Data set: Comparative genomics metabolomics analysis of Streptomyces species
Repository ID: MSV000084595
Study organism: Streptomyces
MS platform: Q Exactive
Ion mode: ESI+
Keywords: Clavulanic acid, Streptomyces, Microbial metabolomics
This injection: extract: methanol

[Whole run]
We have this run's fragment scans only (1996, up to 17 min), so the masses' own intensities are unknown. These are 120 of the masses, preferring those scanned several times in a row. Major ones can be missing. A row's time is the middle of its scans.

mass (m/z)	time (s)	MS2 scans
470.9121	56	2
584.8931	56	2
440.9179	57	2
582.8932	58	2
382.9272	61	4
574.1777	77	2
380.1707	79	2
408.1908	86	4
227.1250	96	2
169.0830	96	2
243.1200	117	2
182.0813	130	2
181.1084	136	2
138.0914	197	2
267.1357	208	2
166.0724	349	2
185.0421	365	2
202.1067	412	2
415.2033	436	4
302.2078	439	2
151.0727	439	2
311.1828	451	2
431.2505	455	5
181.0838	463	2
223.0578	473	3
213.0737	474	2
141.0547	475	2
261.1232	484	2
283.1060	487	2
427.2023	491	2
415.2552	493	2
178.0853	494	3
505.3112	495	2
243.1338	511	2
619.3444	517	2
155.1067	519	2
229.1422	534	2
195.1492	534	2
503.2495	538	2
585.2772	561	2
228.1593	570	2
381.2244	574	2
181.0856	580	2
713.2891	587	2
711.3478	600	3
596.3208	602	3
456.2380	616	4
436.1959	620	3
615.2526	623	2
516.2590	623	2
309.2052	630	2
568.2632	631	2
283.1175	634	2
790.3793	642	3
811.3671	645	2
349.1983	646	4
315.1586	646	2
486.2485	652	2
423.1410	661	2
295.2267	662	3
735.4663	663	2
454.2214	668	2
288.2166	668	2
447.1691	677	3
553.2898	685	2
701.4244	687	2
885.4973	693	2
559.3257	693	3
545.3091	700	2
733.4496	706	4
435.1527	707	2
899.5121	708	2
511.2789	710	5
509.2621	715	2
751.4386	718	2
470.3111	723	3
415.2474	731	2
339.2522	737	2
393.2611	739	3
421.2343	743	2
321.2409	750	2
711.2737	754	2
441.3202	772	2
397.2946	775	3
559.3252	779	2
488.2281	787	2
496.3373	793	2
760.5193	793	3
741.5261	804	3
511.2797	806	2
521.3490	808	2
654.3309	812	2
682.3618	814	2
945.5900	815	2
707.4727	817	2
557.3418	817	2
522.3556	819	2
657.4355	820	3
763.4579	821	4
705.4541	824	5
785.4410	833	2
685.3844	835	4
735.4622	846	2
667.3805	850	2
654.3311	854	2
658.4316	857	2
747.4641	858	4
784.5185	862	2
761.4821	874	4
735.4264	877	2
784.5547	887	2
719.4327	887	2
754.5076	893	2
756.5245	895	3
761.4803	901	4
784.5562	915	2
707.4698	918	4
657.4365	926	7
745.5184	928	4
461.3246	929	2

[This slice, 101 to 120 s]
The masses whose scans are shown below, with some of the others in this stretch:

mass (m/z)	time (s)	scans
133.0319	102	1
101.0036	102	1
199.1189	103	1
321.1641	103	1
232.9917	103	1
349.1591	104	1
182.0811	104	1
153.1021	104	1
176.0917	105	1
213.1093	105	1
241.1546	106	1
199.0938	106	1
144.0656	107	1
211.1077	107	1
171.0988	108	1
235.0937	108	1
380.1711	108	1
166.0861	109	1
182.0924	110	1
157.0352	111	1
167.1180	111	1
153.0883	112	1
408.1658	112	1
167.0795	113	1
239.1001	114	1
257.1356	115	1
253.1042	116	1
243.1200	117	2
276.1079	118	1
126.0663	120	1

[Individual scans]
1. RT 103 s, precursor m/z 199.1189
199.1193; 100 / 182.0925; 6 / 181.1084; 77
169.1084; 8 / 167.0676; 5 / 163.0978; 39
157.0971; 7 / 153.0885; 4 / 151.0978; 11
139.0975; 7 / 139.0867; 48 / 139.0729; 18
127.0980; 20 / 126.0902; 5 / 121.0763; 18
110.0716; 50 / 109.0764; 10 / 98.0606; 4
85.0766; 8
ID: Composition C8H15N4O2+; not identified further. Confidence 0.99.
Assigned peaks:
- 199.1193 C8H15N4O2+ (precursor)
- 182.0925 C8H12N3O2+ (NH3 lost)
- 181.1084 C8H13N4O+ (H2O lost)
- 169.1084 C7H13N4O+ (CH2O lost)
- 163.0978 C8H11N4+ (2 H2O lost)
- 157.0971 C7H13N2O2+ (CH2N2 lost)
- 151.0978 C7H11N4+ (CH4O2 lost)
- 139.0975 C6H11N4+ (C2H4O2 lost)
- 139.0867 C7H11N2O+ (CH4N2O lost)
- 127.0980 C5H11N4+ (C3H4O2 lost)
- 121.0763 C7H9N2+ (CH6N2O2 lost)
- 110.0716 C5H8N3+ (C3H7NO2 lost)
- 109.0764 C6H9N2+ (C2H6N2O2 lost)
- 98.0606 C5H8NO+
- 85.0766 C4H9N2+

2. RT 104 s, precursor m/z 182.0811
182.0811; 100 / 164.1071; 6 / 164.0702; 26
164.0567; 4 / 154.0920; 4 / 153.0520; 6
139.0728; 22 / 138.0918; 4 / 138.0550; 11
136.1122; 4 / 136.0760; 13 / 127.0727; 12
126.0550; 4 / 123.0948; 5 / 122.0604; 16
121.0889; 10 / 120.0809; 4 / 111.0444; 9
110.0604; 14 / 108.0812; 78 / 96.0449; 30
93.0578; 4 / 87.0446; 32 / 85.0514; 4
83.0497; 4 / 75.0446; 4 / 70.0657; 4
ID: Composition C9H12NO3+; not identified further. Confidence 0.99.
Assigned peaks:
- 182.0811 C9H12NO3+ (precursor)
- 164.0702 C9H10NO2+ (H2O lost)
- 138.0918 C8H12NO+ (CO2 lost)
- 138.0550 C7H8NO2+ (C2H4O lost)
- 136.0760 C8H10NO+ (CH2O2 lost)
- 126.0550 C6H8NO2+ (C3H4O lost)
- 122.0604 C7H8NO+ (C2H4O2 lost)
- 121.0889 C8H11N+•
- 120.0809 C8H10N+ (CH2O3 lost)
- 111.0444 C6H7O2+ (C3H5NO lost)
- 110.0604 C6H8NO+ (C3H4O2 lost)
- 108.0812 C7H10N+ (C2H2O3 lost)
- 96.0449 C5H6NO+ (C4H6O2 lost)
- 87.0446 C4H7O2+ (C5H5NO lost)
- 83.0497 C5H7O+ (C4H5NO2 lost)
- 75.0446 C3H7O2+
- 70.0657 C4H8N+

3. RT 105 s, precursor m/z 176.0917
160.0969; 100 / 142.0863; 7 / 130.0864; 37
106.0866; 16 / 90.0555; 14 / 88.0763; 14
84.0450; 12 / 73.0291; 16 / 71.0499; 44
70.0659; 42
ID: Composition C7H14NO4+; not identified further. Confidence 0.99.
Assigned peaks:
- 130.0864 C6H12NO2+ (CH2O2 lost)
- 106.0866 C4H12NO2+ (C3H2O2 lost)
- 90.0555 C3H8NO2+ (C4H6O2 lost)
- 88.0763 C4H10NO+ (C3H4O3 lost)
- 84.0450 C4H6NO+ (C3H8O3 lost)
- 73.0291 C3H5O2+
- 71.0499 C4H7O+
- 70.0659 C4H8N+

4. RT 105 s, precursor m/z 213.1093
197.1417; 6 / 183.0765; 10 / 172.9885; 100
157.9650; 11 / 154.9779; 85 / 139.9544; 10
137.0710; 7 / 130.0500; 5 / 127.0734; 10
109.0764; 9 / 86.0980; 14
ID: Best ion formula, uncertain: C7H13N6O2+. A better scan would help confirm this. Much of the strong signal is not assigned to this ion.

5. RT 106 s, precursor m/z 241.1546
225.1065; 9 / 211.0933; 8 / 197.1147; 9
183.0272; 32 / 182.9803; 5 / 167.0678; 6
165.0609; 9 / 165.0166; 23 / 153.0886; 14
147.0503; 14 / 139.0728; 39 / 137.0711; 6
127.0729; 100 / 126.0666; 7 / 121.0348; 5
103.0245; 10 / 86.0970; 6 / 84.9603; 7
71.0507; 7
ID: Best ion formula, uncertain: C12H21N2O3+. A better scan would help confirm this. Much of the strong signal is not assigned to this ion.

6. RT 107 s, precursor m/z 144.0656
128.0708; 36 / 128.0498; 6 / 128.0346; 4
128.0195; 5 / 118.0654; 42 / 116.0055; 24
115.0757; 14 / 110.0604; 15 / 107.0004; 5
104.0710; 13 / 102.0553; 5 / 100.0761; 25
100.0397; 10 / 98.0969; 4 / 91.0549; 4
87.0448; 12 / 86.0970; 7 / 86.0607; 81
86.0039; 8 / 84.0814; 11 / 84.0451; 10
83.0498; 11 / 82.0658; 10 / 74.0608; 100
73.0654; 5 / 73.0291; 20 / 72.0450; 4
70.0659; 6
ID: Composition C6H10NO3+; not identified further. Confidence 0.97.
Assigned peaks:
- 128.0346 C5H6NO3+ (CH4 lost)
- 102.0553 C4H8NO2+ (C2H2O lost)
- 100.0761 C5H10NO+ (CO2 lost)
- 100.0397 C4H6NO2+ (C2H4O lost)
- 87.0448 C4H7O2+ (C2H3NO lost)
- 86.0607 C4H8NO+ (C2H2O2 lost)
- 84.0451 C4H6NO+ (C2H4O2 lost)
- 83.0498 C5H7O+ (CH3NO2 lost)
- 82.0658 C5H8N+ (CH2O3 lost)
- 74.0608 C3H8NO+ (C3H2O2 lost)
- 73.0654 C4H9O+ (C2HNO2 lost)
- 73.0291 C3H5O2+ (C3H5NO lost)
- 72.0450 C3H6NO+ (C3H4O2 lost)
- 70.0659 C4H8N+ (C2H2O3 lost)

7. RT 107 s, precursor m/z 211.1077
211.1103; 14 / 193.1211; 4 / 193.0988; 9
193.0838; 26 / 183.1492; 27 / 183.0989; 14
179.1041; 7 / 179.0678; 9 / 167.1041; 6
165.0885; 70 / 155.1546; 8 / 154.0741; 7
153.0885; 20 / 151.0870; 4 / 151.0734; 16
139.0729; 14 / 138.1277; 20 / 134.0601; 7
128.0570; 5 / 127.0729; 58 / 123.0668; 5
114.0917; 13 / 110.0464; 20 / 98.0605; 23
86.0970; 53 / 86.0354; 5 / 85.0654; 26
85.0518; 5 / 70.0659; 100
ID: Likely formula C10H14N2O3 ([M+H]+, ion C10H15N2O3+).

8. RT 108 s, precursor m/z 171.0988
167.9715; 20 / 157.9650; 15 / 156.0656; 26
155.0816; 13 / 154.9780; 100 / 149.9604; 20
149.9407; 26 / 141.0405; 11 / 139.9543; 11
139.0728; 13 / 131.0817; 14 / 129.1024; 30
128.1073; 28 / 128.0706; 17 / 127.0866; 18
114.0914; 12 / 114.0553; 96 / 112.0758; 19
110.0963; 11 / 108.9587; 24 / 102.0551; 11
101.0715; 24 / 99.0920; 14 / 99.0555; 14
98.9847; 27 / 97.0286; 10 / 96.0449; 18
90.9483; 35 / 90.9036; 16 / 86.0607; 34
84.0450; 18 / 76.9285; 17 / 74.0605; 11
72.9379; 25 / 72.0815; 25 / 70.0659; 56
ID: Composition C5H11N6O+; not identified further. A better scan would help confirm this. Much of the strong signal is not assigned to this ion.

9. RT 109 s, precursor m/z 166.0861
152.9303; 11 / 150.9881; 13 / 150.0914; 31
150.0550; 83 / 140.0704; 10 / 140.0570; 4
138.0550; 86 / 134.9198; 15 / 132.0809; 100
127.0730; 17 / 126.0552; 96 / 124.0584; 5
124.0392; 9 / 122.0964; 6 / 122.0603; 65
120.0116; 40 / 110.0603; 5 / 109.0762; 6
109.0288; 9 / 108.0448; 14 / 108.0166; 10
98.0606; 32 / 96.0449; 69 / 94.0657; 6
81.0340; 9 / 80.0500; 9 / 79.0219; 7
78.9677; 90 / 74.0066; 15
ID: Likely formula C9H11NO2 ([M+H]+, ion C9H12NO2+). Confidence 0.91.
Assigned peaks:
- 150.0550 C8H8NO2+ (CH4 lost)
- 140.0704 C7H10NO2+ (C2H2 lost)
- 138.0550 C7H8NO2+ (C2H4 lost)
- 126.0552 C6H8NO2+ (C3H4 lost)
- 124.0392 C6H6NO2+ (C3H6 lost)
- 122.0964 C8H12N+ (CO2 lost)
- 122.0603 C7H8NO+ (C2H4O lost)
- 110.0603 C6H8NO+ (C3H4O lost)
- 109.0288 C6H5O2+ (C3H7N lost)
- 108.0448 C6H6NO+ (C3H6O lost)
- 98.0606 C5H8NO+ (C4H4O lost)
- 96.0449 C5H6NO+ (C4H6O lost)
- 94.0657 C6H8N+ (C3H4O2 lost)
- 81.0340 C5H5O+ (C4H7NO lost)
- 80.0500 C5H6N+ (C4H6O2 lost)
Ranked candidates for C9H11NO2 [M+H]+:
- Ethyl 3-aminobenzoate, CCOC(=O)c1cccc(N)c1, p=7%
- benzocaine, CCOC(=O)c1ccc(N)cc1, p=4%
- 7-amino-3-methyl-2,3-dihydro-1-benzofuran-4-ol, CC1COc2c(N)ccc(O)c21, p=3%
- something else, p=86%

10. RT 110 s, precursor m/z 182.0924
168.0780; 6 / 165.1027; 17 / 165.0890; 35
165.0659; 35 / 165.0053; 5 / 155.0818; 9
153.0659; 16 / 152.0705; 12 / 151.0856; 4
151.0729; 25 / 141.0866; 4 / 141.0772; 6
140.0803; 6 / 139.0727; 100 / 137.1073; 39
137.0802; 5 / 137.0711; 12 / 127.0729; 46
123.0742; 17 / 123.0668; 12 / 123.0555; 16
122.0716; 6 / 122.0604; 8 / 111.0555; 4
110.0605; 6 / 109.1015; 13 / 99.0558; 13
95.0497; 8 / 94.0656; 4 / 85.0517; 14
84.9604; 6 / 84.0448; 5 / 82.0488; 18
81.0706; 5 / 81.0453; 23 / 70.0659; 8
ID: Best ion formula, uncertain: C8H12N3O2+.

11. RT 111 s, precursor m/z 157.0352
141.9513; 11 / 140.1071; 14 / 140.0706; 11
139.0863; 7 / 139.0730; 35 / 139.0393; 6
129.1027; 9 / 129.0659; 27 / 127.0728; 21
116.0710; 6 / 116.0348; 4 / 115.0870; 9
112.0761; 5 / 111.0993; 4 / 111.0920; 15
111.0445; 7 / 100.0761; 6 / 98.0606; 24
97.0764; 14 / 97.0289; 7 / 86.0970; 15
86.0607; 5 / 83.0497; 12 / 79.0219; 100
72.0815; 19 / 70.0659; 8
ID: Possibly a dimer of the ion at 79.0219. Small ions: 86.0607 C4H8NO+. No formula scored well. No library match.

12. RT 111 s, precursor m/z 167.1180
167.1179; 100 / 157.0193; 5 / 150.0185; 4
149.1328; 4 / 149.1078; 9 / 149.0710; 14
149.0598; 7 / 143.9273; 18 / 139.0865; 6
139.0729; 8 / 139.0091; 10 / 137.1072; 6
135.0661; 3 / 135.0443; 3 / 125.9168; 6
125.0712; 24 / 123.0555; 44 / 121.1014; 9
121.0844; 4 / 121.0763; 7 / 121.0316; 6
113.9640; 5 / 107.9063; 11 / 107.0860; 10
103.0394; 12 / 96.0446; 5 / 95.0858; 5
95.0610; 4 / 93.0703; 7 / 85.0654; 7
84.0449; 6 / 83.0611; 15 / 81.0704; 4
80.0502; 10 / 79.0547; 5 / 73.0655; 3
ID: Likely formula C9H14N2O ([M+H]+, ion C9H15N2O+). Confidence 0.90. Likely class: Diazines.
Assigned peaks:
- 167.1179 C9H15N2O+ (precursor)
- 149.1078 C9H13N2+ (H2O lost)
- 139.0865 C7H11N2O+ (C2H4 lost)
- 137.1072 C8H13N2+ (CH2O lost)
- 125.0712 C6H9N2O+ (C3H6 lost)
- 123.0555 C6H7N2O+ (C3H8 lost)
- 121.0763 C7H9N2+ (C2H6O lost)
- 107.0860 C8H11+ (CH4N2O lost)
- 96.0446 C5H6NO+ (C4H9N lost)
- 95.0858 C7H11+ (C2H4N2O lost)
- 95.0610 C5H7N2+ (C4H8O lost)
- 93.0703 C7H9+ (C2H6N2O lost)
- 85.0654 C5H9O+ (C4H6N2 lost)
- 84.0449 C4H6NO+ (C5H9N lost)
- 83.0611 C4H7N2+ (C5H8O lost)
- 81.0704 C6H9+ (C3H6N2O lost)
- 80.0502 C5H6N+ (C4H9NO lost)
- 79.0547 C6H7+ (C3H8N2O lost)
- 73.0655 C4H9O+ (C5H6N2 lost)
Ranked candidates for C9H14N2O [M+H]+:
- 3-Isobutyl-2-methoxypyrazine, COc1nccnc1CC(C)C, p=47%
- 1,2-diazaspiro[4.6]undec-2-en-6-one, O=C1CCCCCC12CC=NN2, p=9%
- something else, p=44%

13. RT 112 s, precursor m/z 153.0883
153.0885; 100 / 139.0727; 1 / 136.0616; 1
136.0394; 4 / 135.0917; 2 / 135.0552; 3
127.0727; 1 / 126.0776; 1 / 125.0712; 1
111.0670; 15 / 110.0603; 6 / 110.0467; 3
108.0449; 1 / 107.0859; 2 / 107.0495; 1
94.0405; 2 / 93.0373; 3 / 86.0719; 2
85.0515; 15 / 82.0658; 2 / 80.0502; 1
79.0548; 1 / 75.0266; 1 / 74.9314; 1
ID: Composition C5H9N6+; not identified further. Confidence 1.00.
Assigned peaks:
- 153.0885 C5H9N6+ (precursor)
- 136.0616 C5H6N5+ (NH3 lost)
- 135.0552 C5H5N5+•
- 111.0670 C4H7N4+ (CH2N2 lost)
- 86.0719 C3H8N3+ (C2HN3 lost)
Ranked candidates for C5H8N6 [M+H]+:
- 6-(ethylideneamino)-1,3,5-triazine-2,4-diamine, CC=Nc1nc(N)nc(N)n1, p=7%
- 6-(aziridin-1-yl)-1,3,5-triazine-2,4-diamine, Nc1nc(N)nc(N2CC2)n1, p=6%
- 4-imino-7,8-dihydro-6H-imidazo[1,2-a][1,3,5]triazin-2-amine, N=c1nc(N)nc2n1CCN2, p=5%
- something else, p=82%

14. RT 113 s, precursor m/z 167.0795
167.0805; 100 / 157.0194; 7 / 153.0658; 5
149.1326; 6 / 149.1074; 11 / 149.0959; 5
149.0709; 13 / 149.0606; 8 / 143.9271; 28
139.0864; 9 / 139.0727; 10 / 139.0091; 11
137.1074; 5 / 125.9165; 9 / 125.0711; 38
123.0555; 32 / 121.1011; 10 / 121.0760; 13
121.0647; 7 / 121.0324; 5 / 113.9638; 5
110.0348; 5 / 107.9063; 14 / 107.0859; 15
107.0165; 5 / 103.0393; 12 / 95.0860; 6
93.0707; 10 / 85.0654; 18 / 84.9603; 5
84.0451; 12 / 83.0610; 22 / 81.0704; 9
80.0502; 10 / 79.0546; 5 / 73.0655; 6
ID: Small ions: 153.0658 C7H9N2O2+, 139.0864 C7H11N2O+, 125.0711 C6H9N2O+, 123.0555 C6H7N2O+, 121.0647 C8H9O+, 110.0348 C4H4N3O+, 85.0654 C5H9O+, 84.0451 C4H6NO+, 83.0610 C4H7N2+. No formula scored well. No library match.

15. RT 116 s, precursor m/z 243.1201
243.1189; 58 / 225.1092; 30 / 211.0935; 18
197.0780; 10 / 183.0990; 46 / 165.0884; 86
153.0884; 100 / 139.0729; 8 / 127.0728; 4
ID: Neutral losses: H2O to 225.1092, CH4O to 211.0935, C2H6O to 197.0780, C2H4O2 to 183.0990. Formula candidates: C10H20NaO5+, score 0.13. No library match.

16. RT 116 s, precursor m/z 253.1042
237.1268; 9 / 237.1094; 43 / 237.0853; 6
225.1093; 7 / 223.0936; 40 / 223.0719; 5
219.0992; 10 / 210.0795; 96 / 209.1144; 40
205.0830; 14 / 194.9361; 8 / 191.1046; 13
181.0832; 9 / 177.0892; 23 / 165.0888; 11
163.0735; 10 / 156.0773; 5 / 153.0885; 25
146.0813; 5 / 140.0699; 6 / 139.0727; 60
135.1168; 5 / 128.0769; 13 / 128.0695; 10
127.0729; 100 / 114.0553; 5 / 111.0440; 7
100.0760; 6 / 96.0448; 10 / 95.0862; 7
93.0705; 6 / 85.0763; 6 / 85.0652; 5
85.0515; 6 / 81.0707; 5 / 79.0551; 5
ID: Best ion formula, uncertain: C9H13N6O3+. Confidence 0.59.
Assigned peaks:
- 225.1093 C8H13N6O2+ (CO lost)
- 223.0936 C8H11N6O2+ (CH2O lost)
- 209.1144 C8H13N6O+ (CO2 lost)
- 205.0830 C8H9N6O+ (CH4O2 lost)
- 191.1046 C8H11N6+ (CH2O3 lost)
- 181.0832 C6H9N6O+ (C3H4O2 lost)
- 177.0892 C7H9N6+ (C2H4O3 lost)
- 165.0888 C6H9N6+ (C3H4O3 lost)
- 163.0735 C6H7N6+ (C3H6O3 lost)
- 156.0773 C6H10N3O2+ (C3H3N3O lost)
- 114.0553 C5H8NO2+
- 100.0760 C5H10NO+
- 96.0448 C5H6NO+
- 85.0763 C4H9N2+
- 85.0652 C5H9O+
Ranked candidates for C9H12N6O3 [M+H]+:
- N-(4,6-diacetamido-1,3,5-triazin-2-yl)acetamide, CC(=O)Nc1nc(NC(C)=O)nc(NC(C)=O)n1, p=38%
- something else, p=62%

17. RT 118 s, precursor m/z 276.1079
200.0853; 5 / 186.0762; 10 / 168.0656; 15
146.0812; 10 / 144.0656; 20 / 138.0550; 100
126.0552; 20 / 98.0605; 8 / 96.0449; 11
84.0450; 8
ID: Composition C11H18NO7+; not identified further. Confidence 1.00. Likely class: Organooxygen compounds.
Assigned peaks:
- 186.0762 C8H12NO4+ (C3H6O3 lost)
- 168.0656 C8H10NO3+
- 146.0812 C6H12NO3+
- 144.0656 C6H10NO3+
- 138.0550 C7H8NO2+
- 126.0552 C6H8NO2+
- 98.0605 C5H8NO+
- 96.0449 C5H6NO+
- 84.0450 C4H6NO+

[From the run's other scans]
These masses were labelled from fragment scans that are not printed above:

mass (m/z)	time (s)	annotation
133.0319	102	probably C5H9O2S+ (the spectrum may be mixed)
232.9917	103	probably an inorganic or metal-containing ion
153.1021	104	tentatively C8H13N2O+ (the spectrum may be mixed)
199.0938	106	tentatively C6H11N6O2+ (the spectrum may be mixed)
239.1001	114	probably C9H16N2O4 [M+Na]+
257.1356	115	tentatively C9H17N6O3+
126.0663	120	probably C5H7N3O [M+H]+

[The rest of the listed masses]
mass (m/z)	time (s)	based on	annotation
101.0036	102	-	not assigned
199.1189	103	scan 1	C8H15N4O2+
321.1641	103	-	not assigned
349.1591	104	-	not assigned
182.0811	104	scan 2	C9H12NO3+
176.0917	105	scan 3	C7H14NO4+
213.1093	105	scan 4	tentatively C7H13N6O2+ (the spectrum may be mixed)
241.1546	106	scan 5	tentatively C12H21N2O3+ (the spectrum may be mixed)
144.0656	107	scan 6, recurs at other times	C6H10NO3+ (perhaps background, or a peak's tail)
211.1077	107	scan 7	probably C10H14N2O3 [M+H]+
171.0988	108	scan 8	probably C5H11N6O+ (the spectrum may be mixed)
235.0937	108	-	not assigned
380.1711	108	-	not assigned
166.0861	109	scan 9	probably C9H11NO2 [M+H]+
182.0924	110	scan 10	tentatively C8H12N3O2+
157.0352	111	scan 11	not assigned
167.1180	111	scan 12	probably C9H14N2O [M+H]+
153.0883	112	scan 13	C5H9N6+
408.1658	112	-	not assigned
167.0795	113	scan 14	not assigned
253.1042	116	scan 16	tentatively C9H13N6O3+
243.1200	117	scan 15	not assigned
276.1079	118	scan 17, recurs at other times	C11H18NO7+ (perhaps background, or a peak's tail)